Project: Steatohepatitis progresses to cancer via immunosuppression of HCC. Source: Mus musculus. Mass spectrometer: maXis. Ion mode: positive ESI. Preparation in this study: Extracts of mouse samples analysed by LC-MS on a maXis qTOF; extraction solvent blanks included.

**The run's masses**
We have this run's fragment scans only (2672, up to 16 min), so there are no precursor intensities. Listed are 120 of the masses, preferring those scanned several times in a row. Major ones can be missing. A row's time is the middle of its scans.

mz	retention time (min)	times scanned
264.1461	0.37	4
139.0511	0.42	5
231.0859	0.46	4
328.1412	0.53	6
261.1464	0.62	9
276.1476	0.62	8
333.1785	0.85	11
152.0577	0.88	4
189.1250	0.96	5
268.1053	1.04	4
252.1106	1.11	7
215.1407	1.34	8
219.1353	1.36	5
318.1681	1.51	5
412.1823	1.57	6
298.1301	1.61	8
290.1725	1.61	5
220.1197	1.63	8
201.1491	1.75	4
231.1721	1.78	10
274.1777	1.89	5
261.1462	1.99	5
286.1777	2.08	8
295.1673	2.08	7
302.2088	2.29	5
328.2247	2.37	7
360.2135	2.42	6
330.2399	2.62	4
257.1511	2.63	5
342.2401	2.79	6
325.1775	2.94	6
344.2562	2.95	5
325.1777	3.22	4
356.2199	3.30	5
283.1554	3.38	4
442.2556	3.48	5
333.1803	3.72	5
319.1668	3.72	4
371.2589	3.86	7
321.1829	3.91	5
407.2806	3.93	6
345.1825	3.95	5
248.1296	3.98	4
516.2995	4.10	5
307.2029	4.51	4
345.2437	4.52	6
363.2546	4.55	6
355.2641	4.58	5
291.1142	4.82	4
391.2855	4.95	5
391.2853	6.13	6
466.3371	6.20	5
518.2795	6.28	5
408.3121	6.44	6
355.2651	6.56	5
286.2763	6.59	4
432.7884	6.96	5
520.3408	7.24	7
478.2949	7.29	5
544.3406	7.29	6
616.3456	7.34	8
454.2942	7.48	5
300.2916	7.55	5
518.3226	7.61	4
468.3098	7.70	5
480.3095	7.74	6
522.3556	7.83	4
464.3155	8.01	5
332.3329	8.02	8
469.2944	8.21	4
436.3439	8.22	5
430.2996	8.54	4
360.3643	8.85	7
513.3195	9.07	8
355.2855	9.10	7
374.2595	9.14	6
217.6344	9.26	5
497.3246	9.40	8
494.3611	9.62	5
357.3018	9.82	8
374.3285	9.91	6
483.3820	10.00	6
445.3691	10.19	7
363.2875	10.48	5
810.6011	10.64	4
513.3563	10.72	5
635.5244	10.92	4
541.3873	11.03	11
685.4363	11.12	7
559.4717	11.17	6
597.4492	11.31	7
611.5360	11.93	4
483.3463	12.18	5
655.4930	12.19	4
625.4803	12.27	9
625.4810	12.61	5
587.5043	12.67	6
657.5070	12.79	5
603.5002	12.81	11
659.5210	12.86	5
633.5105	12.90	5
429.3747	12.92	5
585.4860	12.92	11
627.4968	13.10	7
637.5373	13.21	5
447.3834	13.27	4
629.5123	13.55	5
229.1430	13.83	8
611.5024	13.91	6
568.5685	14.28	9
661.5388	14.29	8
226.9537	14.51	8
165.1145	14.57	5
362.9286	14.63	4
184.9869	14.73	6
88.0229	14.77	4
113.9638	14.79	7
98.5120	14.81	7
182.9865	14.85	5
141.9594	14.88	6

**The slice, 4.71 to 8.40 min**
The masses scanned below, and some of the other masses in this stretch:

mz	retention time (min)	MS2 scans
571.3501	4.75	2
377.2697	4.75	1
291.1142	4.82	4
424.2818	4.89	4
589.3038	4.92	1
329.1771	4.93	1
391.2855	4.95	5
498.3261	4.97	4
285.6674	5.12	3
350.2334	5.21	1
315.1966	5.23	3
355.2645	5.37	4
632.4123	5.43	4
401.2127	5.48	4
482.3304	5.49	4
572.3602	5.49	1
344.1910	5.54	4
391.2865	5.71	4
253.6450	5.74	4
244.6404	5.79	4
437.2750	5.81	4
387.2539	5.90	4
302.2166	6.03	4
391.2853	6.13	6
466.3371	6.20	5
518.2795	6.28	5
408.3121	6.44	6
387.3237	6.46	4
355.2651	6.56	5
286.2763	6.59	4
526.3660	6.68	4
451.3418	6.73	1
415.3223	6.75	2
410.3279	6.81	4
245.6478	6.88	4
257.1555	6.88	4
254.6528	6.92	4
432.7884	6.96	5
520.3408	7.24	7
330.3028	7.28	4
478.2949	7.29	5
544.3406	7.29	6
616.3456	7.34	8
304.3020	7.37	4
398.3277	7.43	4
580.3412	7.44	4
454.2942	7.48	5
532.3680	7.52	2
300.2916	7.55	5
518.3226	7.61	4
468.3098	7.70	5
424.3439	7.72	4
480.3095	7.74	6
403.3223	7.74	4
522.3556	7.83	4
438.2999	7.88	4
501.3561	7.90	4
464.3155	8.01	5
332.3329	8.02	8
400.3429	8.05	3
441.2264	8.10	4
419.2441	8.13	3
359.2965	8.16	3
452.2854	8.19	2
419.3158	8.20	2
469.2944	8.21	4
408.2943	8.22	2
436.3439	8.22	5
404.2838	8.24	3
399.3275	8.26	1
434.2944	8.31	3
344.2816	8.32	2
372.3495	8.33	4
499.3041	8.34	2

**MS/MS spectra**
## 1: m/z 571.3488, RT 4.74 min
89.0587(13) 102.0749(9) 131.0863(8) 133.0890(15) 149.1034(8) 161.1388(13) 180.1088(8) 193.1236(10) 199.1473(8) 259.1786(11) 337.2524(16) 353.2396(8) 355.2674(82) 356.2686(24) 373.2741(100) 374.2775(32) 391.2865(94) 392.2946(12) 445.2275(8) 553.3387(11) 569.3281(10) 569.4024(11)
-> C30H51O10+; most likely C30H50O10 as [M+H]+. No structure assigned. (p = 0.91).
Annotated peaks:
553.3387 C30H49O9+
391.2865 C24H39O4+
373.2741 C24H37O3+
199.1473 C15H19+
193.1236 C12H17O2+
131.0863 C10H11+
89.0587 C4H9O2+
Chance of each structure for C30H50O10 [M+H]+:
CC(CCC(=O)O)C1CCC2C3C(O)C(OC4OC(CO)C(O)C(O)C4O)C4CC(O)CCC4(C)C3CCC12C (in silico): 0.09
CC(CCC(=O)O)C1CCC2C3C(O)C(O)C4CC(OC5OC(CO)C(O)C(O)C5O)CCC4(C)C3CCC12C: 0.06
something else: 0.85

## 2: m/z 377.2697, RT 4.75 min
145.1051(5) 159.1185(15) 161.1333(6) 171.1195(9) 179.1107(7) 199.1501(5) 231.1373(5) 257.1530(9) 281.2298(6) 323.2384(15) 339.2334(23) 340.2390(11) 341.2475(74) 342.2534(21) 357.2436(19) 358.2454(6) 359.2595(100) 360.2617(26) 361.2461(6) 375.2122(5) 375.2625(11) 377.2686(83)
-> Ion formula C23H37O4+; adduct and structure open. (p = 0.99).
Annotated peaks:
377.2686 C23H37O4+ precursor
359.2595 C23H35O3+
341.2475 C23H33O2+
323.2384 C23H31O+
281.2298 C21H29+
231.1373 C15H19O2+
199.1501 C15H19+
171.1195 C13H15+
161.1333 C12H17+
159.1185 C12H15+

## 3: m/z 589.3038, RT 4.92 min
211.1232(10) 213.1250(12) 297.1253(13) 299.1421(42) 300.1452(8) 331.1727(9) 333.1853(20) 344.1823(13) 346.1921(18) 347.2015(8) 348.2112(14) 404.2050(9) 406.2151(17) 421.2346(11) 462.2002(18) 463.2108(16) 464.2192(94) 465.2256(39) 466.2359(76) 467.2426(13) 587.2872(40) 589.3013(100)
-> C33H41N4O6+; most likely C33H40N4O6 as [M+H]+. No structure assigned. (p = 0.91).
Annotated peaks:
589.3013 C33H41N4O6+ precursor
463.2108 C28H31O6+
462.2002 C26H28N3O5+
404.2050 C22H30NO6+
346.1921 C22H24N3O+
344.1823 C15H26N3O6+
331.1727 C23H23O2+
213.1250 C10H17N2O3+
211.1232 C14H15N2+

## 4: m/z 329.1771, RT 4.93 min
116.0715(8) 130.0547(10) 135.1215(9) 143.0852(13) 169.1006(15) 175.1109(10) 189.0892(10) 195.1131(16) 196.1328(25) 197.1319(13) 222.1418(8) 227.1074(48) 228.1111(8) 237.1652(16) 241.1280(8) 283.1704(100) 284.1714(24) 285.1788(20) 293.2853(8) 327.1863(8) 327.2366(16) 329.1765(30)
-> Ion formula C20H25O4+; adduct and structure open. (p = 0.96).
Annotated peaks:
329.1765 C20H25O4+ precursor
283.1704 C19H23O2+
237.1652 C18H21+
227.1074 C15H15O2+
197.1319 C15H17+
175.1109 C12H15O+
169.1006 C13H13+
143.0852 C11H11+

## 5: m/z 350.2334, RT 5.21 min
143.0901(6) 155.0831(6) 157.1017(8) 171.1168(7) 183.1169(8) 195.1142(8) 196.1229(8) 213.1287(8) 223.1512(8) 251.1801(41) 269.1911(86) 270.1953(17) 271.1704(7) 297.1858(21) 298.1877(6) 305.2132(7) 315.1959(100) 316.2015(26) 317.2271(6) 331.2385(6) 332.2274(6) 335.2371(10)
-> Tentatively CC(C)(O)c1ccc2c(c1)C(O)CC1C(C)(C(=O)O)CCCC21C or a related isomer (C20H28O4, [M+NH4]+). (p = 0.62).
Annotated peaks:
315.1959 C20H27O3+
305.2132 C19H29O3+
297.1858 C20H25O2+
271.1704 C18H23O2+
269.1911 C19H25O+
251.1801 C19H23+
223.1512 C17H19+
183.1169 C14H15+
171.1168 C13H15+
157.1017 C12H13+
Chance of each structure for C20H28O4 [M+NH4]+:
CC(C)(O)c1ccc2c(c1)C(O)CC1C(C)(C(=O)O)CCCC21C: 0.27
CC(CO)c1ccc2c(c1)C(O)CC1C(C)(C(=O)O)CCCC21C: 0.12
1beta,7beta-Dihydroxydehydroabietic acid, CC(C)c1ccc2c(c1)C(O)CC1C(C)(C(=O)O)CCC(O)C21C: 0.05
CC(C)(O)c1ccc2c(c1)CCC1C(C)(C(=O)O)CCC(O)C21C: 0.03
CC(O)(CO)c1ccc2c(c1)CCC1C(C)(C(=O)O)CCCC21C: 0.03
something else: 0.50

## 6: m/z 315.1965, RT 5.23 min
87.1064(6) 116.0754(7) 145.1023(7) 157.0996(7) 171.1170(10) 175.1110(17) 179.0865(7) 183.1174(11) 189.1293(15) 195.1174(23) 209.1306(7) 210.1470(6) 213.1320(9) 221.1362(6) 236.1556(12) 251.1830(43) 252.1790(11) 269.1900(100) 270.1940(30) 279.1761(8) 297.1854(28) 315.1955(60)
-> Appears at about the same time as scan 5, and the two masses fit one molecule, C20H28O4, as [M+NH4]+ there and [M+H-H2O]+ here. The ion is then C20H27O3+.
Annotated peaks:
315.1955 C20H27O3+ precursor
297.1854 C20H25O2+
279.1761 C20H23O+
269.1900 C19H25O+
251.1830 C19H23+
195.1174 C15H15+
189.1293 C13H17O+
183.1174 C14H15+
175.1110 C12H15O+
171.1170 C13H15+
145.1023 C11H13+

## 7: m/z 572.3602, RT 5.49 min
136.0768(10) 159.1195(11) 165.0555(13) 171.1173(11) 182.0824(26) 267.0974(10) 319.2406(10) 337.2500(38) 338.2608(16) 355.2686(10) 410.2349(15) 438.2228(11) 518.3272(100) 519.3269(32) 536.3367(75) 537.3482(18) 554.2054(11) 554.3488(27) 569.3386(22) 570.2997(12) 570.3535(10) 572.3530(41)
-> Ion formula C33H50NO7+; adduct and structure open. (p = 0.90). Class: Steroids and steroid derivatives.
Annotated peaks:
554.3488 C33H48NO6+
536.3367 C33H46NO5+
518.3272 C33H44NO4+
410.2349 C25H32NO4+
355.2686 C24H35O2+
337.2500 C24H33O+
319.2406 C24H31+
182.0824 C9H12NO3+
171.1173 C13H15+
165.0555 C9H9O3+
136.0768 C8H10NO+

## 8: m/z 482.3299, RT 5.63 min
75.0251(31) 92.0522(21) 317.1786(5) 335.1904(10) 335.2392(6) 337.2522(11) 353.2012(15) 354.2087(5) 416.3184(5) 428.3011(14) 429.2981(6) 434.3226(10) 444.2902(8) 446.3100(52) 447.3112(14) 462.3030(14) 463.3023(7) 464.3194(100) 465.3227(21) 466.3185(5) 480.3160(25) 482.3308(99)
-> Ion formula C27H48NO4S+; adduct and structure open. (p = 0.97).
Annotated peaks:
482.3308 C27H48NO4S+ precursor
464.3194 C27H46NO3S+
446.3100 C27H44NO2S+
428.3011 C27H42NOS+
354.2087 C19H32NO3S+
337.2522 C24H33O+
317.1786 C16H29O4S+
92.0522 C3H10NS+

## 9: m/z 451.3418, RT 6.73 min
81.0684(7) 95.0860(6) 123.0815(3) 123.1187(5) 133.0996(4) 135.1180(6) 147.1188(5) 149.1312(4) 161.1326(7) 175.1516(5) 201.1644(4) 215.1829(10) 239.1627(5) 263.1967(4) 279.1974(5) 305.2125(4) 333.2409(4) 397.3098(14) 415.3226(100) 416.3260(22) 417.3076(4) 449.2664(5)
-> C27H47O5+; most likely C27H46O5 as [M+H]+. No structure assigned. (p = 0.84).
Annotated peaks:
415.3226 C27H43O3+
397.3098 C27H41O2+
305.2125 C19H29O3+
279.1974 C17H27O3+
239.1627 C14H23O3+
201.1644 C15H21+
161.1326 C12H17+
147.1188 C11H15+
135.1180 C10H15+
123.1187 C9H15+
95.0860 C7H11+
81.0684 C6H9+

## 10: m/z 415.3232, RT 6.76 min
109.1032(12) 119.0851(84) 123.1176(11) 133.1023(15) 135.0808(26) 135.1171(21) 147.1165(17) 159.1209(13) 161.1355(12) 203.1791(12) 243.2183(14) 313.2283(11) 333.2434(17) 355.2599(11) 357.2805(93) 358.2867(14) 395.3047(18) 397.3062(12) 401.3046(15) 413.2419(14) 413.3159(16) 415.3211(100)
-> Appears at about the same time as scan 9, and the two masses fit one molecule, C27H46O5, as [M+H]+ there and [M+H-2H2O]+ here. That would make the ion C27H43O3+.
Annotated peaks:
415.3211 C27H43O3+ precursor
401.3046 C26H41O3+
357.2805 C24H37O2+
333.2434 C21H33O3+
203.1791 C15H23+
147.1165 C11H15+
135.1171 C10H15+
135.0808 C9H11O+
133.1023 C10H13+
123.1176 C9H15+
119.0851 C9H11+
109.1032 C8H13+

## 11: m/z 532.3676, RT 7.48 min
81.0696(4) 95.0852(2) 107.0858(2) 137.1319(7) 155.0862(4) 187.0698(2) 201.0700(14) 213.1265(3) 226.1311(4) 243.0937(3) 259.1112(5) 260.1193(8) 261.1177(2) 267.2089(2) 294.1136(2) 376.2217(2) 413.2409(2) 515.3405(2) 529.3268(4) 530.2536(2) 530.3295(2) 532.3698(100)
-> Mass differences fit NH3 to 515.3405.

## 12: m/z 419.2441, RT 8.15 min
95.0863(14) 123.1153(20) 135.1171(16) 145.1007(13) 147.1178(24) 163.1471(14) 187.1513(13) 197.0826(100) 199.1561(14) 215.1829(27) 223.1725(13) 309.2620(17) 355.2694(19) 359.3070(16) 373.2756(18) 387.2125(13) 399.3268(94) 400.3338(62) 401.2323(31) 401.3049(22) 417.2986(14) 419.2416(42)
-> Tentative composition C24H35O6+. This scan alone may not settle the call. Much of the strong signal is not assigned to this ion.

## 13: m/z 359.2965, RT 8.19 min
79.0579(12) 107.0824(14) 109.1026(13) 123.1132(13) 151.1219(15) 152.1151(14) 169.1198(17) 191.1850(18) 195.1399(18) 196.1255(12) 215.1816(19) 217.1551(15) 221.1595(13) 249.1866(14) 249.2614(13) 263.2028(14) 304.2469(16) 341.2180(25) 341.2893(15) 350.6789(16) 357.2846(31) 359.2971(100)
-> Ion formula C24H39O2+; adduct and structure open. This scan alone may not settle the call. Much of the strong signal is not assigned to this ion.

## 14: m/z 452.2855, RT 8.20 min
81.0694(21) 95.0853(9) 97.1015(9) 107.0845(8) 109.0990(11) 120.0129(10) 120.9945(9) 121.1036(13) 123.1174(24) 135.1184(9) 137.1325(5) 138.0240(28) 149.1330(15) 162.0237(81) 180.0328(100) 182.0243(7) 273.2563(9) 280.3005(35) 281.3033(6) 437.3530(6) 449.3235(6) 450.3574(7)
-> [M+H]+ of C25H41NO4S; best candidate, uncertain: CC(=O)NC(CS(=O)CC=C(C)CCC=C(C)CCC=C(C)CCC=C(C)C)C(=O)O. (p = 0.53).
Annotated peaks:
280.3005 C19H38N+
273.2563 C20H33+
180.0328 C5H10NO4S+
162.0237 C5H8NO3S+
149.1330 C11H17+
138.0240 C3H8NO3S+
137.1325 C10H17+
135.1184 C10H15+
123.1174 C9H15+
120.9945 C3H5O3S+
120.0129 C3H6NO2S+
107.0845 C8H11+
97.1015 C7H13+
95.0853 C7H11+
81.0694 C6H9+
Chance of each structure for C25H41NO4S [M+H]+:
CC(=O)NC(CS(=O)CC=C(C)CCC=C(C)CCC=C(C)CCC=C(C)C)C(=O)O: 0.53
something else: 0.47

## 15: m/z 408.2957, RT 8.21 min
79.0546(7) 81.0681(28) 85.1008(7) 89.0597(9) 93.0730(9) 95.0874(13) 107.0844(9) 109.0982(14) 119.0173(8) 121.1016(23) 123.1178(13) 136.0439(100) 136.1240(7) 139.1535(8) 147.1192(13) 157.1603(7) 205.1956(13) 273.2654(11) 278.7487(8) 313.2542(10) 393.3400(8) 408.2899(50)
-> C24H42NO2S+; most likely C24H41NO2S as [M+H]+. No structure assigned. This scan alone may not settle the call. (p = 0.90).
Annotated peaks:
408.2899 C24H42NO2S+ precursor
205.1956 C15H25+
157.1603 C10H21O+
136.0439 C4H10NO2S+
123.1178 C9H15+
121.1016 C9H13+
119.0173 C4H7O2S+
107.0844 C8H11+
95.0874 C7H11+
85.1008 C6H13+
79.0546 C6H7+
Chance of each structure for C24H41NO2S [M+H]+:
COC(=O)C(N)CSCC=C(C)CCC=C(C)CCC=C(C)CCC=C(C)C: 0.26
COC(=O)C(CS)NCC=C(C)CCC=C(C)CCC=C(C)CCC=C(C)C: 0.04
COC(=O)C(N)CSC(C=C(C)CCC=C(C)C)CC=C(C)CCC=C(C)C: 0.03
something else: 0.67

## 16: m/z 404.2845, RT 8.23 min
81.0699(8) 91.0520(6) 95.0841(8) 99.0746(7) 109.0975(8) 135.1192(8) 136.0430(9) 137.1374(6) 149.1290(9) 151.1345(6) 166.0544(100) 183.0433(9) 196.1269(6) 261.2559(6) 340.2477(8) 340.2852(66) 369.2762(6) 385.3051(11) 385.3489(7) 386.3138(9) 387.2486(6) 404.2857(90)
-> Tentative composition C21H42NO4S+. (p = 0.58).
Annotated peaks:
404.2857 C21H42NO4S+ precursor
340.2852 C20H38NO3+
340.2477 C19H34NO4+
261.2559 C19H33+
166.0544 C5H12NO3S+
136.0430 C4H10NO2S+
135.1192 C10H15+
95.0841 C7H11+
81.0699 C6H9+
Chance of each structure for C21H41NO4S [M+H]+:
2-(hexadecanoylamino)-3-methylsulfinylbutanoic acid, CCCCCCCCCCCCCCCC(=O)NC(C(=O)O)C(C)S(C)=O: 0.31
something else: 0.69

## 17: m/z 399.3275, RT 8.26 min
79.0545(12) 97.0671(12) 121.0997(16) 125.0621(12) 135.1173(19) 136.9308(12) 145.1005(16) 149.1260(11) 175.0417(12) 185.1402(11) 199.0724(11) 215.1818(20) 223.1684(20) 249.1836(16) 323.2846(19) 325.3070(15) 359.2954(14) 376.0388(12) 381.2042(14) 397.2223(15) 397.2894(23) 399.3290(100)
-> Ion formula C27H43O2+; adduct and structure open. This scan alone may not settle the call.

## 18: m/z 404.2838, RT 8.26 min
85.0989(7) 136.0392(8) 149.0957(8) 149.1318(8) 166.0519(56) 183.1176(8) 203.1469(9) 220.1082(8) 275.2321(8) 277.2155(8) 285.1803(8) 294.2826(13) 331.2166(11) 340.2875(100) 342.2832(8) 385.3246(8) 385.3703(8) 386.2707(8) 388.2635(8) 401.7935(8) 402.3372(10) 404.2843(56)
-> C21H42NO4S+; most likely C21H41NO4S as [M+H]+. No structure assigned. (p = 0.82). Class: Carboxylic acids and derivatives. This scan alone may not settle the call.
Annotated peaks:
404.2843 C21H42NO4S+ precursor
386.2707 C21H40NO3S+
342.2832 C20H40NOS+
340.2875 C20H38NO3+
294.2826 C19H36NO+
277.2155 C18H29O2+
203.1469 C11H23OS+
183.1176 C14H15+
149.1318 C11H17+
149.0957 C10H13O+
136.0392 C7H6NO2+
Chance of each structure for C21H41NO4S [M+H]+:
2-(hexadecanoylamino)-4-methylsulfinylbutanoic acid, CCCCCCCCCCCCCCCC(=O)NC(CCS(C)=O)C(=O)O (in silico): 0.12
something else: 0.88

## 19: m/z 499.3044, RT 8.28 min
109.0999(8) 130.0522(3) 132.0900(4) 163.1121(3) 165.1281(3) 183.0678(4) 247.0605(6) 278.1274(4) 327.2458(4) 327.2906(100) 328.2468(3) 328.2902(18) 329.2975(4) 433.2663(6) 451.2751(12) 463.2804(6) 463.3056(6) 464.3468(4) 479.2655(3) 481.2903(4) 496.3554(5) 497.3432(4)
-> Probably LPG 17:0, C23H47O9P, as [M+H]+. (p = 0.75).
Annotated peaks:
463.2804 C23H44O7P+
327.2906 C20H39O3+
183.0678 C9H11O4+
109.0999 C8H13+

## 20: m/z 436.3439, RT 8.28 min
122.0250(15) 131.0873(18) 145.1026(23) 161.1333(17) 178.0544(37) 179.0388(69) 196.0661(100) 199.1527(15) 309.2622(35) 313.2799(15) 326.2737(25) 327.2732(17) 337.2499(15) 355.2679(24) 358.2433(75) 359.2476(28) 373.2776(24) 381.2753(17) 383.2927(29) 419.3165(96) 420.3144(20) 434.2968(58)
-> Tentative composition C26H46NO4+. This scan alone may not settle the call. Much of the strong signal is not assigned to this ion.

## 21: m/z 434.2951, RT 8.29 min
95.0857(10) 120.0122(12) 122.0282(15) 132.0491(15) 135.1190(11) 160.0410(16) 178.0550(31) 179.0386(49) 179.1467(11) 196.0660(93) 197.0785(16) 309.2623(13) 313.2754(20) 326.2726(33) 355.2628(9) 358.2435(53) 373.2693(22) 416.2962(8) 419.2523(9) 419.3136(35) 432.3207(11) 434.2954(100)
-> Tentatively CCCCCCCCCCCCCCCC(=O)NC(CSCC(O)CO)C(=O)O or a related isomer (C22H43NO5S, [M+H]+). (p = 0.55).
Annotated peaks:
434.2954 C22H44NO5S+ precursor
358.2435 C19H36NO3S+
326.2726 C19H36NO3+
313.2754 C19H37O3+
309.2623 C20H37S+
196.0660 C6H14NO4S+
179.0386 C6H11O4S+
178.0550 C6H12NO3S+
135.1190 C10H15+
132.0491 C5H10NOS+
122.0282 C3H8NO2S+
120.0122 C3H6NO2S+
95.0857 C7H11+

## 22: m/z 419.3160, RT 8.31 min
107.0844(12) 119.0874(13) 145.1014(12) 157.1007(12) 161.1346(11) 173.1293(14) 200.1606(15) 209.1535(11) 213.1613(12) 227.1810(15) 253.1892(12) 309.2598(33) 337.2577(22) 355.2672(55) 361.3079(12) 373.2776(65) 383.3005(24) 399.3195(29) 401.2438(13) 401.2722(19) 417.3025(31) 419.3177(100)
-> Tentative composition C26H43O4+. (p = 0.59).
Annotated peaks:
419.3177 C26H43O4+ precursor
373.2776 C24H37O3+
361.3079 C24H41O2+
355.2672 C24H35O2+
337.2577 C24H33O+
309.2598 C23H33+
227.1810 C17H23+
209.1535 C13H21O2+
161.1346 C12H17+
157.1007 C12H13+
145.1014 C11H13+
119.0874 C9H11+
107.0844 C8H11+

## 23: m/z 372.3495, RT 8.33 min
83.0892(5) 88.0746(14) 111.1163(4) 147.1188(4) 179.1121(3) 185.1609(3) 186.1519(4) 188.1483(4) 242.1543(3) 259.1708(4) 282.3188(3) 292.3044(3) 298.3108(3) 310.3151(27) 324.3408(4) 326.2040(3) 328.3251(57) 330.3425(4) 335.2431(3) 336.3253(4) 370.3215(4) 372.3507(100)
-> Tentative composition C22H46NO3+. (p = 0.67).
Annotated peaks:
372.3507 C22H46NO3+ precursor
336.3253 C22H42NO+
328.3251 C20H42NO2+
310.3151 C20H40NO+
298.3108 C19H40NO+
292.3044 C20H38N+
282.3188 C19H40N+
147.1188 C11H15+
111.1163 C8H15+
88.0746 C4H10NO+

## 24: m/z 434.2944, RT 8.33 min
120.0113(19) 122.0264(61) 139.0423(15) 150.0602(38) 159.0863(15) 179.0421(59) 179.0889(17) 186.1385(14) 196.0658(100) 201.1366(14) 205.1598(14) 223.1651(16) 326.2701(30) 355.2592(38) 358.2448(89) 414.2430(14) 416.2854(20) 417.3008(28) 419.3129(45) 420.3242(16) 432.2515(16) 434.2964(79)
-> Tentative composition C22H44NO5S+. (p = 0.82). Class: Carboxylic acids and derivatives.
Annotated peaks:
434.2964 C22H44NO5S+ precursor
416.2854 C22H42NO4S+
358.2448 C19H36NO3S+
326.2701 C19H36NO3+
205.1598 C14H21O+
196.0658 C6H14NO4S+
179.0889 C11H15S+
150.0602 C5H12NO2S+
139.0423 C4H11O3S+
122.0264 C3H8NO2S+
120.0113 C3H6NO2S+
Chance of each structure for C22H43NO5S [M+H]+:
CCCCCCCCCCCCCCCC(=O)NC(CSCC(O)CO)C(=O)O: 0.38
4-ethylsulfonyl-2-(hexadecanoylamino)butanoic acid, CCCCCCCCCCCCCCCC(=O)NC(CCS(=O)(=O)CC)C(=O)O: 0.08
CCCCCCCCCCCCCCCC(=O)NC(CSC(C)C(O)O)C(=O)O: 0.08
CCCCCCCCCCCCCCCC(=O)NC(CSC(CO)CO)C(=O)O: 0.03
something else: 0.43

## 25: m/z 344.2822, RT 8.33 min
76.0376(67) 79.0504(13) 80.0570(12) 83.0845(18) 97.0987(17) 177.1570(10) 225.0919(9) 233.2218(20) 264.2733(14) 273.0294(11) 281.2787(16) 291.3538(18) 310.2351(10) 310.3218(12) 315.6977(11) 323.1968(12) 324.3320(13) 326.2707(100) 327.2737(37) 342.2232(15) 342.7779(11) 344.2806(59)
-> Tentative composition C19H38NO4+. Much of the strong signal is not assigned to this ion.

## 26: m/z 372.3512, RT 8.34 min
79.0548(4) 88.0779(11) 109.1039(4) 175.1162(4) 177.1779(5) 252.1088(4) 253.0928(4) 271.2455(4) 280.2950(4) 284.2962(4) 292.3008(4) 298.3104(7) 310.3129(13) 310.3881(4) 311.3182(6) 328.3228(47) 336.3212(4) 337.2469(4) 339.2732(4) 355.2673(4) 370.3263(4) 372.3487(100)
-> Ion formula C22H46NO3+; adduct and structure open. This scan alone may not settle the call. (p = 0.92).
Annotated peaks:
372.3487 C22H46NO3+ precursor
328.3228 C20H42NO2+
310.3129 C20H40NO+
298.3104 C19H40NO+
292.3008 C20H38N+
284.2962 C18H38NO+
88.0779 C4H10NO+
79.0548 C6H7+

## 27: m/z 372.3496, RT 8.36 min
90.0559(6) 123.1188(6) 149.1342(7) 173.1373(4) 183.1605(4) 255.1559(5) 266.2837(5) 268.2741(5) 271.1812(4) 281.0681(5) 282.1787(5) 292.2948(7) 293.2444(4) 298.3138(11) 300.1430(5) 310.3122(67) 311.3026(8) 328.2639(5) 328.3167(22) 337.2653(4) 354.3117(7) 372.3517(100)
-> Tentative composition C22H46NO3+. (p = 0.64).
Annotated peaks:
372.3517 C22H46NO3+ precursor
310.3122 C20H40NO+
298.3138 C19H40NO+
266.2837 C18H36N+
149.1342 C11H17+
123.1188 C9H15+
90.0559 C3H8NO2+

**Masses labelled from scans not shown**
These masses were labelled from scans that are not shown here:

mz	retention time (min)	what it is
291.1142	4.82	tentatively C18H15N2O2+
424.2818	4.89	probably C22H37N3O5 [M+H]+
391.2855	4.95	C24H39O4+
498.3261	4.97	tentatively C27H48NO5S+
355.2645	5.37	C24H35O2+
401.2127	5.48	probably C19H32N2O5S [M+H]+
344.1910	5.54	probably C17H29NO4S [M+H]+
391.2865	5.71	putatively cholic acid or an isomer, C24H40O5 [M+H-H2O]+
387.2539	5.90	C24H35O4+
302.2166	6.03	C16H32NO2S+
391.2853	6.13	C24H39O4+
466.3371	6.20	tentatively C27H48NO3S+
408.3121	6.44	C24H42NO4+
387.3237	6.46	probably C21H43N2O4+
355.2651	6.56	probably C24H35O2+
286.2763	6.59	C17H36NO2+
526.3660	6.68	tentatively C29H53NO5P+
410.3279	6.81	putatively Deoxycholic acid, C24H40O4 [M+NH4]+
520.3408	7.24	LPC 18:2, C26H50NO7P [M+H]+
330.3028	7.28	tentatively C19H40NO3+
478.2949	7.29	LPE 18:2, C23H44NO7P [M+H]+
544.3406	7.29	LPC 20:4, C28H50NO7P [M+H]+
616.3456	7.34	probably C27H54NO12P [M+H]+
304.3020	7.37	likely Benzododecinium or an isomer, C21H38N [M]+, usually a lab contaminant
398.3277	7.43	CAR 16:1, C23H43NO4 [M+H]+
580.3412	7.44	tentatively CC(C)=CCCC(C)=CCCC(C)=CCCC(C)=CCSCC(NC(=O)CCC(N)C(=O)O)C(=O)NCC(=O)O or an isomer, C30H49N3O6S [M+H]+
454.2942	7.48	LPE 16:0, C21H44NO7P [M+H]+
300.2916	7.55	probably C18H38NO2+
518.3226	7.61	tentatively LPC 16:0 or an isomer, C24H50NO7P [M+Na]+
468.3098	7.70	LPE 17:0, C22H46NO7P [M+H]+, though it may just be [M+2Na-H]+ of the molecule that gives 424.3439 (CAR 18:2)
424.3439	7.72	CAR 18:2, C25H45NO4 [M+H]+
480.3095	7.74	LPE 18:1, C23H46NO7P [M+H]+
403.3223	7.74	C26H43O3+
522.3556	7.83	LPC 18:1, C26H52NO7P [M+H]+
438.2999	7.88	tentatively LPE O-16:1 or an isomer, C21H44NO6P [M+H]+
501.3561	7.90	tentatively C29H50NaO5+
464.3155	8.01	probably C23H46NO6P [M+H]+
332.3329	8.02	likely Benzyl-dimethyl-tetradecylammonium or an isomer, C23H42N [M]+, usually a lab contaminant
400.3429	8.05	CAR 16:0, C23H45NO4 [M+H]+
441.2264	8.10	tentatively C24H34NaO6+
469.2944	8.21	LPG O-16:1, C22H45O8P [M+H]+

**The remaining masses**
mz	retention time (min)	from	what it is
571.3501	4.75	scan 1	probably C30H50O10 [M+H]+
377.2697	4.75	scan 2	C23H37O4+
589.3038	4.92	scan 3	probably C33H40N4O6 [M+H]+
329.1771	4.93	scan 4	C20H25O4+
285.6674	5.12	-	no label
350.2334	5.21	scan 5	tentatively CC(C)(O)c1ccc2c(c1)C(O)CC1C(C)(C(=O)O)CCCC21C or an isomer, C20H28O4 [M+NH4]+
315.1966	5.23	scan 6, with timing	probably [M+H-H2O]+ of the molecule that gives 350.2334 (C20H28O4)
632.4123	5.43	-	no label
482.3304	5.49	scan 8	C27H48NO4S+
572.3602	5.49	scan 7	C33H50NO7+
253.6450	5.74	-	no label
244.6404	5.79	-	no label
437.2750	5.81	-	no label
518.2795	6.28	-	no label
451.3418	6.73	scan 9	probably C27H46O5 [M+H]+
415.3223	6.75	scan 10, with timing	probably [M+H-2H2O]+ of the molecule that gives 451.3418 (C27H46O5)
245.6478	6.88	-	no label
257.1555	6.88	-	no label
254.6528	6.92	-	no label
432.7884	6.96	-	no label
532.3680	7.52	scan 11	no label
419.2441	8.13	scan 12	tentatively C24H35O6+ (the spectrum may be mixed)
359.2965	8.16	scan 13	probably C24H39O2+ (the spectrum may be mixed)
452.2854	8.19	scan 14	tentatively CC(=O)NC(CS(=O)CC=C(C)CCC=C(C)CCC=C(C)CCC=C(C)C)C(=O)O, C25H41NO4S [M+H]+
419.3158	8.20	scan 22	tentatively C26H43O4+
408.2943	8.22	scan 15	probably C24H41NO2S [M+H]+
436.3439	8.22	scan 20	tentatively C26H46NO4+ (the spectrum may be mixed)
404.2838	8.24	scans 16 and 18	probably C21H41NO4S [M+H]+
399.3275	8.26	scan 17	probably C27H43O2+
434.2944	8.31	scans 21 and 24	tentatively CCCCCCCCCCCCCCCC(=O)NC(CSCC(O)CO)C(=O)O or an isomer, C22H43NO5S [M+H]+
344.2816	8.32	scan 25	tentatively C19H38NO4+ (the spectrum may be mixed)
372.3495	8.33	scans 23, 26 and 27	tentatively C22H46NO3+
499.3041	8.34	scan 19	likely LPG 17:0, C23H47O9P [M+H]+

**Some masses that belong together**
- At 5.21 min, 2 masses probably come from one molecule, tentatively CC(C)(O)c1ccc2c(c1)C(O)CC1C(C)(C(=O)O)CCCC21C or an isomer (C20H28O4): 350.2334 [M+NH4]+ and 315.1966 [M+H-H2O]+.
- At 6.73 min, 2 masses probably come from one molecule, C27H46O5: 451.3418 [M+H]+ and 415.3223 [M+H-2H2O]+.